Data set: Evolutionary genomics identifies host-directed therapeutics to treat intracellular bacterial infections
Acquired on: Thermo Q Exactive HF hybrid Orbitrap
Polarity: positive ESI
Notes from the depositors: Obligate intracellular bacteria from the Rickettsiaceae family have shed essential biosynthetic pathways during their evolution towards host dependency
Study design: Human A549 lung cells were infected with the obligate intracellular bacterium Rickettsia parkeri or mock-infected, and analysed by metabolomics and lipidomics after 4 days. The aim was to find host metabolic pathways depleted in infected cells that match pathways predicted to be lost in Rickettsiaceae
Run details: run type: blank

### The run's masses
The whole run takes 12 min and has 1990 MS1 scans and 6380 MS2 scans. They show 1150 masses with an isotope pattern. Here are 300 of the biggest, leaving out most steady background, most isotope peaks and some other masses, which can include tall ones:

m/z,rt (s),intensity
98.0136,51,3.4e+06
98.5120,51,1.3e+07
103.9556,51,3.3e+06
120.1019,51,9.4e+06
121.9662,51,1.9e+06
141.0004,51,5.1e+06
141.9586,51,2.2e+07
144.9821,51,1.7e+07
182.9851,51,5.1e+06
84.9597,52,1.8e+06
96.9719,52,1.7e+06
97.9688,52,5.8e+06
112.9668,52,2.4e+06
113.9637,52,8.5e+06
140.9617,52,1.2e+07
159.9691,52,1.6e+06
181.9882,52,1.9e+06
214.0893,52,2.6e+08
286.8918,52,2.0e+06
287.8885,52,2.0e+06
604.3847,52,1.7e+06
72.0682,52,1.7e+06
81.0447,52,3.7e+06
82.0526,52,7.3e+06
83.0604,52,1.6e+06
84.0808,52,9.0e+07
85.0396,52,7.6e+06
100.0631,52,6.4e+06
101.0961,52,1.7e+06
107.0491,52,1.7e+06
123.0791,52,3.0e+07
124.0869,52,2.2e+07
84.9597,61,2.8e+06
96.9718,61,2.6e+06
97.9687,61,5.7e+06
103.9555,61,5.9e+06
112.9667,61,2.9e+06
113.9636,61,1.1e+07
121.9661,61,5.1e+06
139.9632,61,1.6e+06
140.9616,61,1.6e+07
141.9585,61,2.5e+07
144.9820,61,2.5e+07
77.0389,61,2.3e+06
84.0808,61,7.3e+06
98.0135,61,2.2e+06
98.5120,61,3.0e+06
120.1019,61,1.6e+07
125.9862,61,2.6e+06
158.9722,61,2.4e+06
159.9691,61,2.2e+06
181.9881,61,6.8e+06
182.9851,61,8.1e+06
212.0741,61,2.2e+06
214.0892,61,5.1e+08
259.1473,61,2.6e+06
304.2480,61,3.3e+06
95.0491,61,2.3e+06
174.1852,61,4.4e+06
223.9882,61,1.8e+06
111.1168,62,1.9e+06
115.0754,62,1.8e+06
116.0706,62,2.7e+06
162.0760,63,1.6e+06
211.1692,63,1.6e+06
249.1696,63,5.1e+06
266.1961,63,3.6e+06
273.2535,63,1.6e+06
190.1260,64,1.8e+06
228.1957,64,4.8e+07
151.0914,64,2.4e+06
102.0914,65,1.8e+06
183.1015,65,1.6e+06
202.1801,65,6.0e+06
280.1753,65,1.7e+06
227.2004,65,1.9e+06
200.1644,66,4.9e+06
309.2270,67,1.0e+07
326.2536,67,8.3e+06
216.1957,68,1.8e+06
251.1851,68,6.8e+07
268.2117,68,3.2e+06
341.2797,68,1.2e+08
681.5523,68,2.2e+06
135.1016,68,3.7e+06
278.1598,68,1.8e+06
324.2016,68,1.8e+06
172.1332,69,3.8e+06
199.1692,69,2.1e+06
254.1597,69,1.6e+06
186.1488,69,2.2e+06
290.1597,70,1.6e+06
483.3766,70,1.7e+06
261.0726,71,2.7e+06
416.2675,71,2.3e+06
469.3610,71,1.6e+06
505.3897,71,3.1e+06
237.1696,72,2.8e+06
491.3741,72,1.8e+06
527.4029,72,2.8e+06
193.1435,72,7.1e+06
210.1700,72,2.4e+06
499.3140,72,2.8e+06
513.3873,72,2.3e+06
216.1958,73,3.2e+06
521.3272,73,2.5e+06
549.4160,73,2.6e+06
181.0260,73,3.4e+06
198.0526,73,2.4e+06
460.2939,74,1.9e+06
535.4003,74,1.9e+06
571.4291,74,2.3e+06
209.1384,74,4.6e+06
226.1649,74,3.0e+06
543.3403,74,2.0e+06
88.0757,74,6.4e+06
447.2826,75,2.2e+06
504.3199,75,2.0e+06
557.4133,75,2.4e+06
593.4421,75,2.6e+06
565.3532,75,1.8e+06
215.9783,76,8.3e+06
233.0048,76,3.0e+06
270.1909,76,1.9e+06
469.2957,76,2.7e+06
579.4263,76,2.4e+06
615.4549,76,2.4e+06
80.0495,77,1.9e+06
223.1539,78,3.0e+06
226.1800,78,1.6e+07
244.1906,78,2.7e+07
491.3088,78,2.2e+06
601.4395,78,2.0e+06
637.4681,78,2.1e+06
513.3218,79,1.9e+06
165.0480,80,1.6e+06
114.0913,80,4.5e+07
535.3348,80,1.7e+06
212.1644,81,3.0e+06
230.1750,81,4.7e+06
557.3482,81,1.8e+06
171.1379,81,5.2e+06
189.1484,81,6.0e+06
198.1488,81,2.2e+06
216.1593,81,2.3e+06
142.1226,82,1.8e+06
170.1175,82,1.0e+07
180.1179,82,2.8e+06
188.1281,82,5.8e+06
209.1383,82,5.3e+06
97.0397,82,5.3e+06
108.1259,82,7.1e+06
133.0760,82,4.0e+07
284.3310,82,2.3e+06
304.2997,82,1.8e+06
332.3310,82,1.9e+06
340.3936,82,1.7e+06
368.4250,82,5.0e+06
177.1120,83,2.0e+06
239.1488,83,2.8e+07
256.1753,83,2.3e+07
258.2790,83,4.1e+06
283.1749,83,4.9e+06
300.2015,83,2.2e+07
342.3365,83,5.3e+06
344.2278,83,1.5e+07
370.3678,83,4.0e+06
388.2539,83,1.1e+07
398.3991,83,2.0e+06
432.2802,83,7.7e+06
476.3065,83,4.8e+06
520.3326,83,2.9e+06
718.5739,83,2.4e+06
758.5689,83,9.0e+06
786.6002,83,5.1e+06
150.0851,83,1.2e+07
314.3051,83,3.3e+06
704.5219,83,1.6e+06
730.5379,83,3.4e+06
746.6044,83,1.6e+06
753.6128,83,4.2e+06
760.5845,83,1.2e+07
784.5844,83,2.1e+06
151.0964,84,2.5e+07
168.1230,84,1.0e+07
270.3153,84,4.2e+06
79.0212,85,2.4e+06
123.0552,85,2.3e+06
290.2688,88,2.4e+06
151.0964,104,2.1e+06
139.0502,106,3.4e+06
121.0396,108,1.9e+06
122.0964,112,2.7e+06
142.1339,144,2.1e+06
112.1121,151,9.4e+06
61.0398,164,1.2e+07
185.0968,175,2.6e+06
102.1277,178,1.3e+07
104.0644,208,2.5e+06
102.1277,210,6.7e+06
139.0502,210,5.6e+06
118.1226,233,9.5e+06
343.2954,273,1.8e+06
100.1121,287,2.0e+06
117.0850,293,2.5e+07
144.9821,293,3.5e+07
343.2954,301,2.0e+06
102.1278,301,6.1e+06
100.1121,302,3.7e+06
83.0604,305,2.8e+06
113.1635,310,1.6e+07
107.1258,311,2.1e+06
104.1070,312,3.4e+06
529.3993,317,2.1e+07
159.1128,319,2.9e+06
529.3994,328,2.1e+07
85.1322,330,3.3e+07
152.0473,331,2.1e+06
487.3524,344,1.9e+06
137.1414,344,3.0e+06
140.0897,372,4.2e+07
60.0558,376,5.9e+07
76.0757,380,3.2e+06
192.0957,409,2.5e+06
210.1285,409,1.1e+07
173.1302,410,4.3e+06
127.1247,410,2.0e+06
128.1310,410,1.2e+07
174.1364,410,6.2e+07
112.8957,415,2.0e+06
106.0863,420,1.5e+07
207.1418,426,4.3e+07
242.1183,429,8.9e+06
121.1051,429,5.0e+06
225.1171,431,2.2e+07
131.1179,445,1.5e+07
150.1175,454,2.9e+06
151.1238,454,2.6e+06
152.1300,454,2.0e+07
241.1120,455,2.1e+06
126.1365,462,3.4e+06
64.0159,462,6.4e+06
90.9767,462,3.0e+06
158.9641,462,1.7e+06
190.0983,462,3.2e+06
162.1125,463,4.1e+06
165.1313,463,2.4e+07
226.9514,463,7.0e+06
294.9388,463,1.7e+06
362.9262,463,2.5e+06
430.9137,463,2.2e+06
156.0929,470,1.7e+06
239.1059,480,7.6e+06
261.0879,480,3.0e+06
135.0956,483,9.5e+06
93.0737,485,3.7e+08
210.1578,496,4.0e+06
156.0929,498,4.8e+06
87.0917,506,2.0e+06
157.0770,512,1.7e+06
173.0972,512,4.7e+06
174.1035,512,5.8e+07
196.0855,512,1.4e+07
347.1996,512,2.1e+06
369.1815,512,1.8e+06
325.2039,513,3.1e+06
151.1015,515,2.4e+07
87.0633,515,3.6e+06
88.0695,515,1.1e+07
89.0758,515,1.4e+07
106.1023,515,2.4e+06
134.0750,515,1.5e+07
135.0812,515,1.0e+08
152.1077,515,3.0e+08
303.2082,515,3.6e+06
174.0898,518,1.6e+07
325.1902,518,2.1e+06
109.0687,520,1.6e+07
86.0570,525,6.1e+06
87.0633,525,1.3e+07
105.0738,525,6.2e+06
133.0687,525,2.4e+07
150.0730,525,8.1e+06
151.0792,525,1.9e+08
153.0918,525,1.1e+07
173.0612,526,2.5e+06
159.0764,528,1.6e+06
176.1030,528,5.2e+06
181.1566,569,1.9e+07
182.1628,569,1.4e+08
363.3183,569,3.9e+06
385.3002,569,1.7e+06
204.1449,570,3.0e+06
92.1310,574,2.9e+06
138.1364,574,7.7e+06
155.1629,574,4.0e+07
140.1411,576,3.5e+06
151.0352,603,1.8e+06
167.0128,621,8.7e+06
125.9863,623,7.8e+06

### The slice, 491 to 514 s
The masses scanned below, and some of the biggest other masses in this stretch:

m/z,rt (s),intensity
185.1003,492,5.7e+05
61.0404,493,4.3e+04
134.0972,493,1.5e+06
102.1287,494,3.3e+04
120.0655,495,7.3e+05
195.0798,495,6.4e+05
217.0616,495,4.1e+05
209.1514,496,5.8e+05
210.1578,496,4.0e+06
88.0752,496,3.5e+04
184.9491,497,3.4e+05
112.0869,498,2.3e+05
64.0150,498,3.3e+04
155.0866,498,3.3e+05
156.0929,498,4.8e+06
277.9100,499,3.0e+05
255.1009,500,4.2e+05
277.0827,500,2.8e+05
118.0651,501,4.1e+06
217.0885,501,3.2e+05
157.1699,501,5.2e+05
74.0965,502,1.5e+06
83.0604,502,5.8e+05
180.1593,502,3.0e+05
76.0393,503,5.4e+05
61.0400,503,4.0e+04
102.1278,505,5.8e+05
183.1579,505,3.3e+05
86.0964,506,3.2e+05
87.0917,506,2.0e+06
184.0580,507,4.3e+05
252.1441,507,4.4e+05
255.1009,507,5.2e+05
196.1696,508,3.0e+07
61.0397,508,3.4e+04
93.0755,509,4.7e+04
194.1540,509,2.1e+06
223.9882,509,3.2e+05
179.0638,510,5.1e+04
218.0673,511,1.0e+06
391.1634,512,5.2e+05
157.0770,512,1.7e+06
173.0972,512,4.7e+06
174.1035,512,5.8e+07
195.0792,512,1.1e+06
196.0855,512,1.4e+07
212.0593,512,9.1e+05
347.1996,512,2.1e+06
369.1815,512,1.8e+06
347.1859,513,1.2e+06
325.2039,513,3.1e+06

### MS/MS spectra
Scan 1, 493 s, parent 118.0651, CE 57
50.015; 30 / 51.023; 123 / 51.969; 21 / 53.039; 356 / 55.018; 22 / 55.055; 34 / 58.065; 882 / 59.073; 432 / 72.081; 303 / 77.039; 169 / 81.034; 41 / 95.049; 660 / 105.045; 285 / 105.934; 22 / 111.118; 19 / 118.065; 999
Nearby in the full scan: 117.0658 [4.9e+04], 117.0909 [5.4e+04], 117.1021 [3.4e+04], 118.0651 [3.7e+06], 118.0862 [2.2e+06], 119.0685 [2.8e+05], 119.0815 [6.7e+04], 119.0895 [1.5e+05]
Ion formula C8H8N+; adduct and structure open.

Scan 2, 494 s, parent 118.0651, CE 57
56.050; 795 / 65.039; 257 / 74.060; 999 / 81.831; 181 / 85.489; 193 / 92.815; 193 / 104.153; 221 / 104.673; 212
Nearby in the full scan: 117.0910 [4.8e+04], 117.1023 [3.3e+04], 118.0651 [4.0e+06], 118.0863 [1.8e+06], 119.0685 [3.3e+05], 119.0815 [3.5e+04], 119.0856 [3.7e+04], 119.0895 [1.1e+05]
Ion formula C8H8N+; adduct and structure open. Some main peaks are unassigned, so the spectrum may be mixed.

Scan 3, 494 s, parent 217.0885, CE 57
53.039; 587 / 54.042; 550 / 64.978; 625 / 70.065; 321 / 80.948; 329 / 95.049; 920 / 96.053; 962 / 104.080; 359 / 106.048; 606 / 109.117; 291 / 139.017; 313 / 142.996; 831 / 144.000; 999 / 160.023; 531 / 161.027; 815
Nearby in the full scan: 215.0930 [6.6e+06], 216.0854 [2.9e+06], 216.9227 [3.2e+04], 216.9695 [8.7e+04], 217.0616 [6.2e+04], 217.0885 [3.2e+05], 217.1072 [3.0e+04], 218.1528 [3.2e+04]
Reads as magnesium adduct ion (MgC4H16N3O4Na+). Confidence 0.55.

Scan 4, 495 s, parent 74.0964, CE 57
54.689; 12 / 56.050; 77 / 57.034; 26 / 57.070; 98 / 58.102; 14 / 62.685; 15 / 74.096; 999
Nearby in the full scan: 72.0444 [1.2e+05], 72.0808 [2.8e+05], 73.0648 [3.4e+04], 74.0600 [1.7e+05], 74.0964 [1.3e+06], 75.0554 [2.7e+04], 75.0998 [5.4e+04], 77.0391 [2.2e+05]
Ion formula C4H12N+; adduct and structure open. Possibly formed in the source.

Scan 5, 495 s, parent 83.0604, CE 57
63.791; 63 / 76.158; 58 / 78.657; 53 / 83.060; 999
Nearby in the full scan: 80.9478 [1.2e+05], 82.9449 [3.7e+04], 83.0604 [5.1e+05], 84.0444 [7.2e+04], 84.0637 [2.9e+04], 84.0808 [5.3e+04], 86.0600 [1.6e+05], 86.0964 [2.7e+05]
Ion formula C4H7N2+; adduct and structure open. A better scan would help confirm this.

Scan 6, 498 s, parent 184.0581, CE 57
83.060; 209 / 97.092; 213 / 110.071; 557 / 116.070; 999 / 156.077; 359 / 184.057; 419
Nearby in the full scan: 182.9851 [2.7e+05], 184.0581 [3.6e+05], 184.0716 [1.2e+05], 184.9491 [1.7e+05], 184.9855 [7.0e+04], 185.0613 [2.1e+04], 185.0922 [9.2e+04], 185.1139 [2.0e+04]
Ion formula C6H11NNaO4+; adduct and structure open. This ion alone may not settle the call.

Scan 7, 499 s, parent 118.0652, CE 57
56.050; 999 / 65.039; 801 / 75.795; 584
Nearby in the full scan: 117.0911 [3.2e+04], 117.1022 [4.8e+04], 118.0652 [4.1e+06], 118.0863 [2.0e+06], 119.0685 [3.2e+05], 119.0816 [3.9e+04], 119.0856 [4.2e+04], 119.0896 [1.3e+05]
Ion formula C8H8N+; adduct and structure open. A better scan would help confirm this.

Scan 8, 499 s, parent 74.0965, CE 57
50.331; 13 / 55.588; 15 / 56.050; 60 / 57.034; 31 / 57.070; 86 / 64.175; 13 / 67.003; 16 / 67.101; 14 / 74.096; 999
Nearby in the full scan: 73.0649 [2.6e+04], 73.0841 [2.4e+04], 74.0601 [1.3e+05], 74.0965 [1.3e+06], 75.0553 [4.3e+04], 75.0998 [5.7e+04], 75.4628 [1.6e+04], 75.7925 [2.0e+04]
Ion formula C4H12N+; adduct and structure open. Possibly formed in the source.

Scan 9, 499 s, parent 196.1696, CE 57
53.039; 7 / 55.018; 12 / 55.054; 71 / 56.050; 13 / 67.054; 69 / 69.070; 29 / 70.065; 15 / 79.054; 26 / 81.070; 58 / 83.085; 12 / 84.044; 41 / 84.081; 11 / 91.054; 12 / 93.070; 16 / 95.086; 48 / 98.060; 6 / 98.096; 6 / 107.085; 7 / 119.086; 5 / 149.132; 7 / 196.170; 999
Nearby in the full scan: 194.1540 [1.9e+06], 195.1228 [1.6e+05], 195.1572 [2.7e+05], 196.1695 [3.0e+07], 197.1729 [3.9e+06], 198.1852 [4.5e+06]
Ion C12H22NO+, likely [M+H]+ of C12H21NO; structure open. Confidence 0.75.
Chance of each structure for C12H21NO [M+H]+: 5-[(E)-oct-1-enyl]pyrrolidin-2-one, CCCCCCC=CC1CCC(=O)N1, p=17%; none of these, p=83%
Assigned peaks: m/z 196.170 C12H22NO+ (precursor); m/z 149.132 C11H17+ (loss of CH5NO); m/z 119.086 C9H11+; m/z 107.085 C8H11+ (loss of C4H11NO); m/z 98.096 C6H12N+ (loss of C6H10O); m/z 98.060 C5H8NO+ (loss of C7H14); m/z 95.086 C7H11+ (loss of C5H11NO); m/z 93.070 C7H9+ (loss of C5H13NO); m/z 91.054 C7H7+; m/z 84.081 C5H10N+ (loss of C7H12O); m/z 84.044 C4H6NO+ (loss of C8H16); m/z 83.085 C6H11+ (loss of C6H11NO); m/z 81.070 C6H9+ (loss of C6H13NO); m/z 79.054 C6H7+ (loss of C6H15NO); m/z 70.065 C4H8N+ (loss of C8H14O); m/z 69.070 C5H9+ (loss of C7H13NO); m/z 67.054 C5H7+ (loss of C7H15NO); m/z 56.050 C3H6N+ (loss of C9H16O); m/z 55.054 C4H7+ (loss of C8H15NO); m/z 55.018 C3H3O+ (loss of C9H19N); m/z 53.039 C4H5+ (loss of C8H17NO)

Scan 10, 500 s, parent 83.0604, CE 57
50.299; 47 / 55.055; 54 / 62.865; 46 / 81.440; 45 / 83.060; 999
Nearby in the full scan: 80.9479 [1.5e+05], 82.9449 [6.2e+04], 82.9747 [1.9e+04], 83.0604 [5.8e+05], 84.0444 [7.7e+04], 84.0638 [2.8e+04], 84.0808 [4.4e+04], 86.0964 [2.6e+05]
Ion formula C4H7N2+; adduct and structure open. A better scan would help confirm this.

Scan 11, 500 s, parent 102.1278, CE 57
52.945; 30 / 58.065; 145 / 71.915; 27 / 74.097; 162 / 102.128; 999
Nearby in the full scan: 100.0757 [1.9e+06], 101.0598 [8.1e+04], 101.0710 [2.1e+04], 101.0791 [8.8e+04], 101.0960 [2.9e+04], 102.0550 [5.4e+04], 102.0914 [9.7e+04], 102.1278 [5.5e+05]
Ion C6H16N+, likely [M+H]+ of C6H15N; structure open. Confidence 0.86. Likely class: Organonitrogen compounds.
Chance of each structure for C6H15N [M+H]+: Triethylamine, CCN(CC)CC, p=41%; hexylamine, CCCCCCN, p=24%; 1,3-Dimethylbutylamine, CC(C)CC(C)N, p=5%; none of these, p=30%
Assigned peaks: m/z 102.128 C6H16N+ (precursor); m/z 74.097 C4H12N+ (loss of C2H4); m/z 58.065 C3H8N+ (loss of C3H8)

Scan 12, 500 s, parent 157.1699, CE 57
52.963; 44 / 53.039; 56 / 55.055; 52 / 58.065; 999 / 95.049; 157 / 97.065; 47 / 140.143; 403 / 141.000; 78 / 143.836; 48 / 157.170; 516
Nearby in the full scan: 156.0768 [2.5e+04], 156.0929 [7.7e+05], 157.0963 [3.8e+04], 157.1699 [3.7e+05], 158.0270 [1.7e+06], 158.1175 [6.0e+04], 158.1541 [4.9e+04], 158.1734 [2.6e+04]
[M+H]+ of C9H20N2; best candidate, uncertain: 4-Amino-2,2,6,6-tetramethylpyridine, CC1(C)CC(N)CC(C)(C)N1. Confidence 0.64. Likely class: Piperidines.
Chance of each structure for C9H20N2 [M+H]+: 4-Amino-2,2,6,6-tetramethylpyridine, CC1(C)CC(N)CC(C)(C)N1, p=64%; none of these, p=36%
Assigned peaks: m/z 157.170 C9H21N2+ (precursor); m/z 140.143 C9H18N+ (loss of NH3); m/z 58.065 C3H8N+ (loss of C6H13N); m/z 55.055 C4H7+ (loss of C5H14N2); m/z 53.039 C4H5+

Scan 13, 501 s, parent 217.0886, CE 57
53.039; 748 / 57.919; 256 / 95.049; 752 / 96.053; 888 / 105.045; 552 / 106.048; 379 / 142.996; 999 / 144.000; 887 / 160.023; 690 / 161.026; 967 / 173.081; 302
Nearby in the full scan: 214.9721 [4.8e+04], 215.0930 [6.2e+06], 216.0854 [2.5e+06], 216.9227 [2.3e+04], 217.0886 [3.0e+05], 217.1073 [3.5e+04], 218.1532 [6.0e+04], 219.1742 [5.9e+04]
Reads as magnesium adduct ion (MgC4H16N3O4Na+). Confidence 0.55.

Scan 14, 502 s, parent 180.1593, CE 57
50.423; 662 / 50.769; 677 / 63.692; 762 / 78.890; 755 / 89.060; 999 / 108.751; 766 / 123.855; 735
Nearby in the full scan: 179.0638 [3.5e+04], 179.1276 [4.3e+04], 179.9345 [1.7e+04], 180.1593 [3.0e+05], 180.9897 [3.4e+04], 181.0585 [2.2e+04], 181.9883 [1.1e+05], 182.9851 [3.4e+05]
Tentative composition C8H22NO3+. Some main peaks are unassigned, so the spectrum may be mixed.

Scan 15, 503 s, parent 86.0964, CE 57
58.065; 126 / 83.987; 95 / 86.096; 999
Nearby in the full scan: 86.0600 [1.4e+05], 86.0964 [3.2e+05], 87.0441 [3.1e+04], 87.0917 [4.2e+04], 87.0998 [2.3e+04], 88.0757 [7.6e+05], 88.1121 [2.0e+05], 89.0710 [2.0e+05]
Ion C5H12N+, likely [M+H]+ of C5H11N; structure open. A better scan would help confirm this. Confidence 0.81.
Chance of each structure for C5H11N [M+H]+: Piperidine, C1CCNCC1, p=32%; none of these, p=68%
Assigned peaks: m/z 86.096 C5H12N+ (precursor); m/z 58.065 C3H8N+ (loss of C2H4)

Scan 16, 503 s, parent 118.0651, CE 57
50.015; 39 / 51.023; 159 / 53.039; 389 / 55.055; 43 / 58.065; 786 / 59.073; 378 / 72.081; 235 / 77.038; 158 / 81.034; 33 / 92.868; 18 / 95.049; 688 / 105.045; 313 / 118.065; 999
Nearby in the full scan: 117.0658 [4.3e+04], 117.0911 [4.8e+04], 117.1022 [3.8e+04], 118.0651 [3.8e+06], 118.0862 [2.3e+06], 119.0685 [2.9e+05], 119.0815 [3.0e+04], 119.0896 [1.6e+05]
Ion formula C8H8N+; adduct and structure open.

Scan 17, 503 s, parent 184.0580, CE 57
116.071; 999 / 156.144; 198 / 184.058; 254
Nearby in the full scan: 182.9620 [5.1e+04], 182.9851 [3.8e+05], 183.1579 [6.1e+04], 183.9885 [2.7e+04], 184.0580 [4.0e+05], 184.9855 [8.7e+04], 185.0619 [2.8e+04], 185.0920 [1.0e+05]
Ion C6H11NNaO4+, likely [M+Na]+ of C6H11NO4; structure open. Confidence 0.84. Likely class: Carboxylic acids and derivatives. This ion alone may not settle the call.
Assigned peaks: m/z 184.058 C6H11NNaO4+ (precursor); m/z 116.071 C5H10NO2+ (loss of CHNaO2)

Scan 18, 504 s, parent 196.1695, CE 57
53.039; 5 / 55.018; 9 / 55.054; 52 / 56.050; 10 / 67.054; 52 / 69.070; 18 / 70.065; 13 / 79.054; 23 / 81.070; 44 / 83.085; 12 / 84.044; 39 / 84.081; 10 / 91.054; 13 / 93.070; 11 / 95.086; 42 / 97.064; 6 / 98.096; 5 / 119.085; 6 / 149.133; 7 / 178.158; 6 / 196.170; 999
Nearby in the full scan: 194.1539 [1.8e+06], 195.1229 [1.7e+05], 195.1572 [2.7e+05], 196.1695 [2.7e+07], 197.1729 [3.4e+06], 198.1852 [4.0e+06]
Ion C12H22NO+, likely [M+H]+ of C12H21NO; structure open. Confidence 0.75.
Chance of each structure for C12H21NO [M+H]+: 5-[(E)-oct-1-enyl]pyrrolidin-2-one, CCCCCCC=CC1CCC(=O)N1, p=16%; none of these, p=84%
Assigned peaks: m/z 196.170 C12H22NO+ (precursor); m/z 178.158 C12H20N+ (loss of H2O); m/z 149.133 C11H17+ (loss of CH5NO); m/z 119.085 C9H11+; m/z 98.096 C6H12N+ (loss of C6H10O); m/z 97.064 C6H9O+ (loss of C6H13N); m/z 95.086 C7H11+ (loss of C5H11NO); m/z 93.070 C7H9+ (loss of C5H13NO); m/z 91.054 C7H7+; m/z 84.081 C5H10N+ (loss of C7H12O); m/z 84.044 C4H6NO+ (loss of C8H16); m/z 83.085 C6H11+ (loss of C6H11NO); m/z 81.070 C6H9+ (loss of C6H13NO); m/z 79.054 C6H7+ (loss of C6H15NO); m/z 70.065 C4H8N+ (loss of C8H14O); m/z 69.070 C5H9+ (loss of C7H13NO); m/z 67.054 C5H7+ (loss of C7H15NO); m/z 56.050 C3H6N+ (loss of C9H16O); m/z 55.054 C4H7+ (loss of C8H15NO); m/z 55.018 C3H3O+ (loss of C9H19N); m/z 53.039 C4H5+ (loss of C8H17NO)

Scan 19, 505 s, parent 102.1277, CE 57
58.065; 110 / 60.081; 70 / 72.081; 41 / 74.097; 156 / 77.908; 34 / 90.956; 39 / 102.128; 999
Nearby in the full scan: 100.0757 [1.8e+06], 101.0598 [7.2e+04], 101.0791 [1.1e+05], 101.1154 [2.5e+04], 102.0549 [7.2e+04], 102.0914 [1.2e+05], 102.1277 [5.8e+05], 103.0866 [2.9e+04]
Ion C6H16N+, likely [M+H]+ of C6H15N; structure open. Confidence 0.95. Likely class: Organonitrogen compounds.
Chance of each structure for C6H15N [M+H]+: Triethylamine, CCN(CC)CC, p=36%; none of these, p=64%
Assigned peaks: m/z 102.128 C6H16N+ (precursor); m/z 74.097 C4H12N+ (loss of C2H4); m/z 72.081 C4H10N+ (loss of C2H6); m/z 60.081 C3H10N+ (loss of C3H6); m/z 58.065 C3H8N+ (loss of C3H8)

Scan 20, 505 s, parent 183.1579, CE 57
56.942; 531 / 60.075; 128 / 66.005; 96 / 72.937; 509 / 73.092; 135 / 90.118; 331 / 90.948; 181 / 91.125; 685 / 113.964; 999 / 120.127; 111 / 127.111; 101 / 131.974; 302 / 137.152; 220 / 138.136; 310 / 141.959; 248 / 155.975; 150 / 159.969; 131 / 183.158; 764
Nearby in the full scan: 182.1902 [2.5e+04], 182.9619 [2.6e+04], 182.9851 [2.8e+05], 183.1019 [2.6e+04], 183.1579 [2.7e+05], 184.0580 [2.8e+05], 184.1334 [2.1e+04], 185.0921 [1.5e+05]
Mass differences fit CH3NO to 138.136. No formula scored well. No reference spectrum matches. The spectrum may be mixed.

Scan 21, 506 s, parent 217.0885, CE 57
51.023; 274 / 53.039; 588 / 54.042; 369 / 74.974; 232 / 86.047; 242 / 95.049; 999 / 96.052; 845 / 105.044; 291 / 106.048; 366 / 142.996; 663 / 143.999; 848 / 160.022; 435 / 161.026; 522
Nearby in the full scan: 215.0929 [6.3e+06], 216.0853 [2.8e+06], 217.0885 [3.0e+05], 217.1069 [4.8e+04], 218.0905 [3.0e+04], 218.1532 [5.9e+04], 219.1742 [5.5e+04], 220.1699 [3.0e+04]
Reads as magnesium adduct ion (MgC4H16N3O4Na+). Confidence 0.55.

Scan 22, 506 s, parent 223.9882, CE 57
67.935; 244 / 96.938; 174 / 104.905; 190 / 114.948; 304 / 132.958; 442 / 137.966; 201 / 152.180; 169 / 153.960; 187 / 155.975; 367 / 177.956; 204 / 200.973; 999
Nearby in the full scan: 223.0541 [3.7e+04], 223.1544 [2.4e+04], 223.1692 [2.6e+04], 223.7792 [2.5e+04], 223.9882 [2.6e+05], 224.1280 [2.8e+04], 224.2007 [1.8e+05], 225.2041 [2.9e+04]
Reads as inorganic or metal-containing ion. Confidence 0.80.

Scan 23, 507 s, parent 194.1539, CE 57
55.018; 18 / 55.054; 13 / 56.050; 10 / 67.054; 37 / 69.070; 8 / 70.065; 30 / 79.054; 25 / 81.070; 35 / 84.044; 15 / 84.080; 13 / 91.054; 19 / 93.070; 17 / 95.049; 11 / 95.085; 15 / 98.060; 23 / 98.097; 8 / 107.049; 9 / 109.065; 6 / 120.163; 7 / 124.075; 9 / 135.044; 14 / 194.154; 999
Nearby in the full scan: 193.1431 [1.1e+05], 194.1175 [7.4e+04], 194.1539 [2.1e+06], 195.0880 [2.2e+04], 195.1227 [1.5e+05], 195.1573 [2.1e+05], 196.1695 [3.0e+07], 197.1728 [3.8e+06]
Ion C12H20NO+, likely [M+H]+ of C12H19NO; structure open. Confidence 0.85.
Chance of each structure for C12H19NO [M+H]+: 1-azatricyclo[7.3.1.05,13]tridecan-2-one, O=C1CCC2CCCC3CCCN1C32, p=15%; 4-methyl-9-azatricyclo[7.3.0.03,5]dodecan-8-one, CC1C2CCC(=O)N3CCCC3CC12, p=6%; C=CCC1CCCC(=O)N2CCCC12, p=5%; none of these, p=74%
Assigned peaks: m/z 194.154 C12H20NO+ (precursor); m/z 124.075 C7H10NO+ (loss of C5H10); m/z 109.065 C7H9O+ (loss of C5H11N); m/z 107.049 C7H7O+ (loss of C5H13N); m/z 98.097 C6H12N+ (loss of C6H8O); m/z 98.060 C5H8NO+ (loss of C7H12); m/z 95.085 C7H11+ (loss of C5H9NO); m/z 95.049 C6H7O+ (loss of C6H13N); m/z 93.070 C7H9+ (loss of C5H11NO); m/z 91.054 C7H7+ (loss of C5H13NO); m/z 84.080 C5H10N+ (loss of C7H10O); m/z 84.044 C4H6NO+ (loss of C8H14); m/z 81.070 C6H9+ (loss of C6H11NO); m/z 79.054 C6H7+ (loss of C6H13NO); m/z 70.065 C4H8N+ (loss of C8H12O); m/z 69.070 C5H9+ (loss of C7H11NO); m/z 67.054 C5H7+ (loss of C7H13NO); m/z 56.050 C3H6N+ (loss of C9H14O); m/z 55.054 C4H7+ (loss of C8H13NO); m/z 55.018 C3H3O+ (loss of C9H17N)

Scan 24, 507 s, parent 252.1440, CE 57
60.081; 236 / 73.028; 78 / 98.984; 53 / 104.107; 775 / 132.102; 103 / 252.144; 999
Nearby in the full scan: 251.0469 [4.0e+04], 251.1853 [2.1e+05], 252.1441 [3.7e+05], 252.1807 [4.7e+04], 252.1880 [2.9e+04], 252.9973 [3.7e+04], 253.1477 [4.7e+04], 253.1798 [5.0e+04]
Tentative composition C10H22NO6+. A better scan would help confirm this. Confidence 0.78.
Assigned peaks: m/z 252.144 C10H22NO6+ (precursor); m/z 132.102 C6H14NO2+ (loss of C4H8O4); m/z 104.107 C5H14NO+ (loss of C5H8O5); m/z 73.028 C3H5O2+ (loss of C7H17NO4); m/z 60.081 C3H10N+ (loss of C7H12O6)

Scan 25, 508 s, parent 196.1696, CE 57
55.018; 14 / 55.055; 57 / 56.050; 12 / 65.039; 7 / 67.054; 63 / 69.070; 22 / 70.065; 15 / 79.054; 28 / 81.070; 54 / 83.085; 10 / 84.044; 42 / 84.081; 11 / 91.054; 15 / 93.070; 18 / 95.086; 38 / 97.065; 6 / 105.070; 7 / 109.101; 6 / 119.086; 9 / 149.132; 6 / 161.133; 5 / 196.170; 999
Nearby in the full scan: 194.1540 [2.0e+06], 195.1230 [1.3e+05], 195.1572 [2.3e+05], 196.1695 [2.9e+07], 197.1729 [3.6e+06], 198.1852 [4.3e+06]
Ion C12H22NO+, likely [M+H]+ of C12H21NO; structure open. Confidence 0.74.
Chance of each structure for C12H21NO [M+H]+: 5-[(E)-oct-1-enyl]pyrrolidin-2-one, CCCCCCC=CC1CCC(=O)N1, p=16%; none of these, p=84%
Assigned peaks: m/z 196.170 C12H22NO+ (precursor); m/z 161.133 C12H17+ (loss of H2O + NH3); m/z 149.132 C11H17+ (loss of CH5NO); m/z 119.086 C9H11+; m/z 109.101 C8H13+ (loss of C4H9NO); m/z 105.070 C8H9+; m/z 97.065 C6H9O+ (loss of C6H13N); m/z 95.086 C7H11+ (loss of C5H11NO); m/z 93.070 C7H9+ (loss of C5H13NO); m/z 91.054 C7H7+; m/z 84.081 C5H10N+ (loss of C7H12O); m/z 84.044 C4H6NO+ (loss of C8H16); m/z 83.085 C6H11+ (loss of C6H11NO); m/z 81.070 C6H9+ (loss of C6H13NO); m/z 79.054 C6H7+ (loss of C6H15NO); m/z 70.065 C4H8N+ (loss of C8H14O); m/z 69.070 C5H9+ (loss of C7H13NO); m/z 67.054 C5H7+ (loss of C7H15NO); m/z 65.039 C5H5+ (loss of C7H17NO); m/z 56.050 C3H6N+ (loss of C9H16O); m/z 55.055 C4H7+ (loss of C8H15NO); m/z 55.018 C3H3O+ (loss of C9H19N)

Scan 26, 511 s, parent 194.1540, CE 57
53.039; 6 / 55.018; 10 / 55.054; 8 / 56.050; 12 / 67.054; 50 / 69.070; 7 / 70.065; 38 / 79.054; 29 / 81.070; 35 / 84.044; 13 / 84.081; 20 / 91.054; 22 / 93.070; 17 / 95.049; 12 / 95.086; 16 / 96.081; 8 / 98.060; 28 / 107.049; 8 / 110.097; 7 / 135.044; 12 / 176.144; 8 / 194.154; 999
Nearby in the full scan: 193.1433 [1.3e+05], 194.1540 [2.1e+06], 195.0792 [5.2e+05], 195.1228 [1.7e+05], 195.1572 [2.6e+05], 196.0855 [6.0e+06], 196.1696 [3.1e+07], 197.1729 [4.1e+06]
Ion C12H20NO+, likely [M+H]+ of C12H19NO; structure open. Confidence 0.86.
Chance of each structure for C12H19NO [M+H]+: 1-azatricyclo[7.3.1.05,13]tridecan-2-one, O=C1CCC2CCCC3CCCN1C32, p=15%; 4-methyl-9-azatricyclo[7.3.0.03,5]dodecan-8-one, CC1C2CCC(=O)N3CCCC3CC12, p=6%; C=CCC1CCCC(=O)N2CCCC12, p=5%; none of these, p=74%
Assigned peaks: m/z 194.154 C12H20NO+ (precursor); m/z 176.144 C12H18N+ (loss of H2O); m/z 110.097 C7H12N+ (loss of C5H8O); m/z 107.049 C7H7O+ (loss of C5H13N); m/z 98.060 C5H8NO+ (loss of C7H12); m/z 96.081 C6H10N+ (loss of C6H10O); m/z 95.086 C7H11+ (loss of C5H9NO); m/z 95.049 C6H7O+ (loss of C6H13N); m/z 93.070 C7H9+ (loss of C5H11NO); m/z 91.054 C7H7+ (loss of C5H13NO); m/z 84.081 C5H10N+ (loss of C7H10O); m/z 84.044 C4H6NO+ (loss of C8H14); m/z 81.070 C6H9+ (loss of C6H11NO); m/z 79.054 C6H7+ (loss of C6H13NO); m/z 70.065 C4H8N+ (loss of C8H12O); m/z 69.070 C5H9+ (loss of C7H11NO); m/z 67.054 C5H7+ (loss of C7H13NO); m/z 56.050 C3H6N+ (loss of C9H14O); m/z 55.054 C4H7+ (loss of C8H13NO); m/z 55.018 C3H3O+ (loss of C9H17N); m/z 53.039 C4H5+ (loss of C8H15NO)

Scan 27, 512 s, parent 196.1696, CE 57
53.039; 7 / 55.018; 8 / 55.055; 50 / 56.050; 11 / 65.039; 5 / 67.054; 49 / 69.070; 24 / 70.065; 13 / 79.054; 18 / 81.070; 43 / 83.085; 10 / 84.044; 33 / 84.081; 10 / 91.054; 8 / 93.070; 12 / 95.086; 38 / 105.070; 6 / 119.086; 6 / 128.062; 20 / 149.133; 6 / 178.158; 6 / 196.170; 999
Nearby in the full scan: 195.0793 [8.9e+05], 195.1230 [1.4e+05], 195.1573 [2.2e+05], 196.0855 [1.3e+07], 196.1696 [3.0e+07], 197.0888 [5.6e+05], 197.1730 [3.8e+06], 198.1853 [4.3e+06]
Ion formula C12H22NO+; adduct and structure open. Confidence 1.00.
Assigned peaks: m/z 196.170 C12H22NO+ (precursor); m/z 178.158 C12H20N+ (loss of H2O); m/z 149.133 C11H17+ (loss of CH5NO); m/z 119.086 C9H11+; m/z 105.070 C8H9+; m/z 95.086 C7H11+ (loss of C5H11NO); m/z 93.070 C7H9+ (loss of C5H13NO); m/z 91.054 C7H7+; m/z 84.081 C5H10N+ (loss of C7H12O); m/z 84.044 C4H6NO+ (loss of C8H16); m/z 83.085 C6H11+ (loss of C6H11NO); m/z 81.070 C6H9+ (loss of C6H13NO); m/z 79.054 C6H7+ (loss of C6H15NO); m/z 70.065 C4H8N+ (loss of C8H14O); m/z 69.070 C5H9+ (loss of C7H13NO); m/z 67.054 C5H7+ (loss of C7H15NO); m/z 65.039 C5H5+ (loss of C7H17NO); m/z 56.050 C3H6N+ (loss of C9H16O); m/z 55.055 C4H7+ (loss of C8H15NO); m/z 55.018 C3H3O+ (loss of C9H19N); m/z 53.039 C4H5+ (loss of C8H17NO)

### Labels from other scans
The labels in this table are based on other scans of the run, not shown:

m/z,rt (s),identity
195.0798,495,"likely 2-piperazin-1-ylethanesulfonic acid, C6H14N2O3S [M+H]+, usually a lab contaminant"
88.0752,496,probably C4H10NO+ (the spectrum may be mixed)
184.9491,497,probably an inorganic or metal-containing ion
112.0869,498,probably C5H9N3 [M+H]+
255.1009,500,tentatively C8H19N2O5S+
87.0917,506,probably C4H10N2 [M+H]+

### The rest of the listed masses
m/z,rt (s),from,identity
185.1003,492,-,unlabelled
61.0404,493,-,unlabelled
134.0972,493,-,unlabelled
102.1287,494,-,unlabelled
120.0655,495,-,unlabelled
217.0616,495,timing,"probably [M+Na]+ of the molecule that gives 195.0798 (likely 2-piperazin-1-ylethanesulfonic acid), usually a lab contaminant"
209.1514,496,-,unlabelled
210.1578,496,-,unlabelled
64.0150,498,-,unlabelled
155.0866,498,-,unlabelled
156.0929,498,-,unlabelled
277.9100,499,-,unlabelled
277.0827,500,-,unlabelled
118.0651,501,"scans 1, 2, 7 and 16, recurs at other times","probably C8H8N+ (perhaps background, or a peak's tail)"
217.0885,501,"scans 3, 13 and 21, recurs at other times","probably a magnesium adduct ion (perhaps background, or a peak's tail)"
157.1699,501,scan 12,"tentatively 4-Amino-2,2,6,6-tetramethylpyridine, C9H20N2 [M+H]+, usually a lab contaminant"
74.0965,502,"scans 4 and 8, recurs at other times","probably C4H12N+ (perhaps background, or a peak's tail)"
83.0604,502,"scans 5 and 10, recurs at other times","probably C4H7N2+ (perhaps background, or a peak's tail)"
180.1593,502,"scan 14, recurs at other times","tentatively C8H22NO3+ (the spectrum may be mixed) (perhaps background, or a peak's tail)"
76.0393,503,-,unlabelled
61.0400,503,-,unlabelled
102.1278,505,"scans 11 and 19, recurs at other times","probably C6H15N [M+H]+ (perhaps background, or a peak's tail)"
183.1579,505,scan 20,unlabelled
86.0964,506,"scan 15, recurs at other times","probably C5H11N [M+H]+ (perhaps background, or a peak's tail)"
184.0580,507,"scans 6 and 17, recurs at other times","probably C6H11NO4 [M+Na]+ (perhaps background, or a peak's tail)"
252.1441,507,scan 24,tentatively C10H22NO6+
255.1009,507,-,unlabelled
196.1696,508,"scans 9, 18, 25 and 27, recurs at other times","probably C12H21NO [M+H]+ (perhaps background, or a peak's tail)"
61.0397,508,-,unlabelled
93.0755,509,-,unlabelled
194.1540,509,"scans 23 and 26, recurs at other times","probably C12H19NO [M+H]+ (perhaps background, or a peak's tail)"
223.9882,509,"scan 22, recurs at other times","probably an inorganic or metal-containing ion (perhaps background, or a peak's tail)"
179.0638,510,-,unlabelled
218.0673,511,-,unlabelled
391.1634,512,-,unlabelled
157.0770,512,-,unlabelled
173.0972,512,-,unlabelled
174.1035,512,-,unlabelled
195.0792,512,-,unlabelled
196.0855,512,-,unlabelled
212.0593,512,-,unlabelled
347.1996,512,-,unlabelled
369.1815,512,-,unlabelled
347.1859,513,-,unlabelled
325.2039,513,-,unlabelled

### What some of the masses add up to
- At 495 s, 2 masses probably come from one molecule, likely 2-piperazin-1-ylethanesulfonic acid (C6H14N2O3S), usually a lab contaminant: 195.0798 [M+H]+ and 217.0616 [M+Na]+.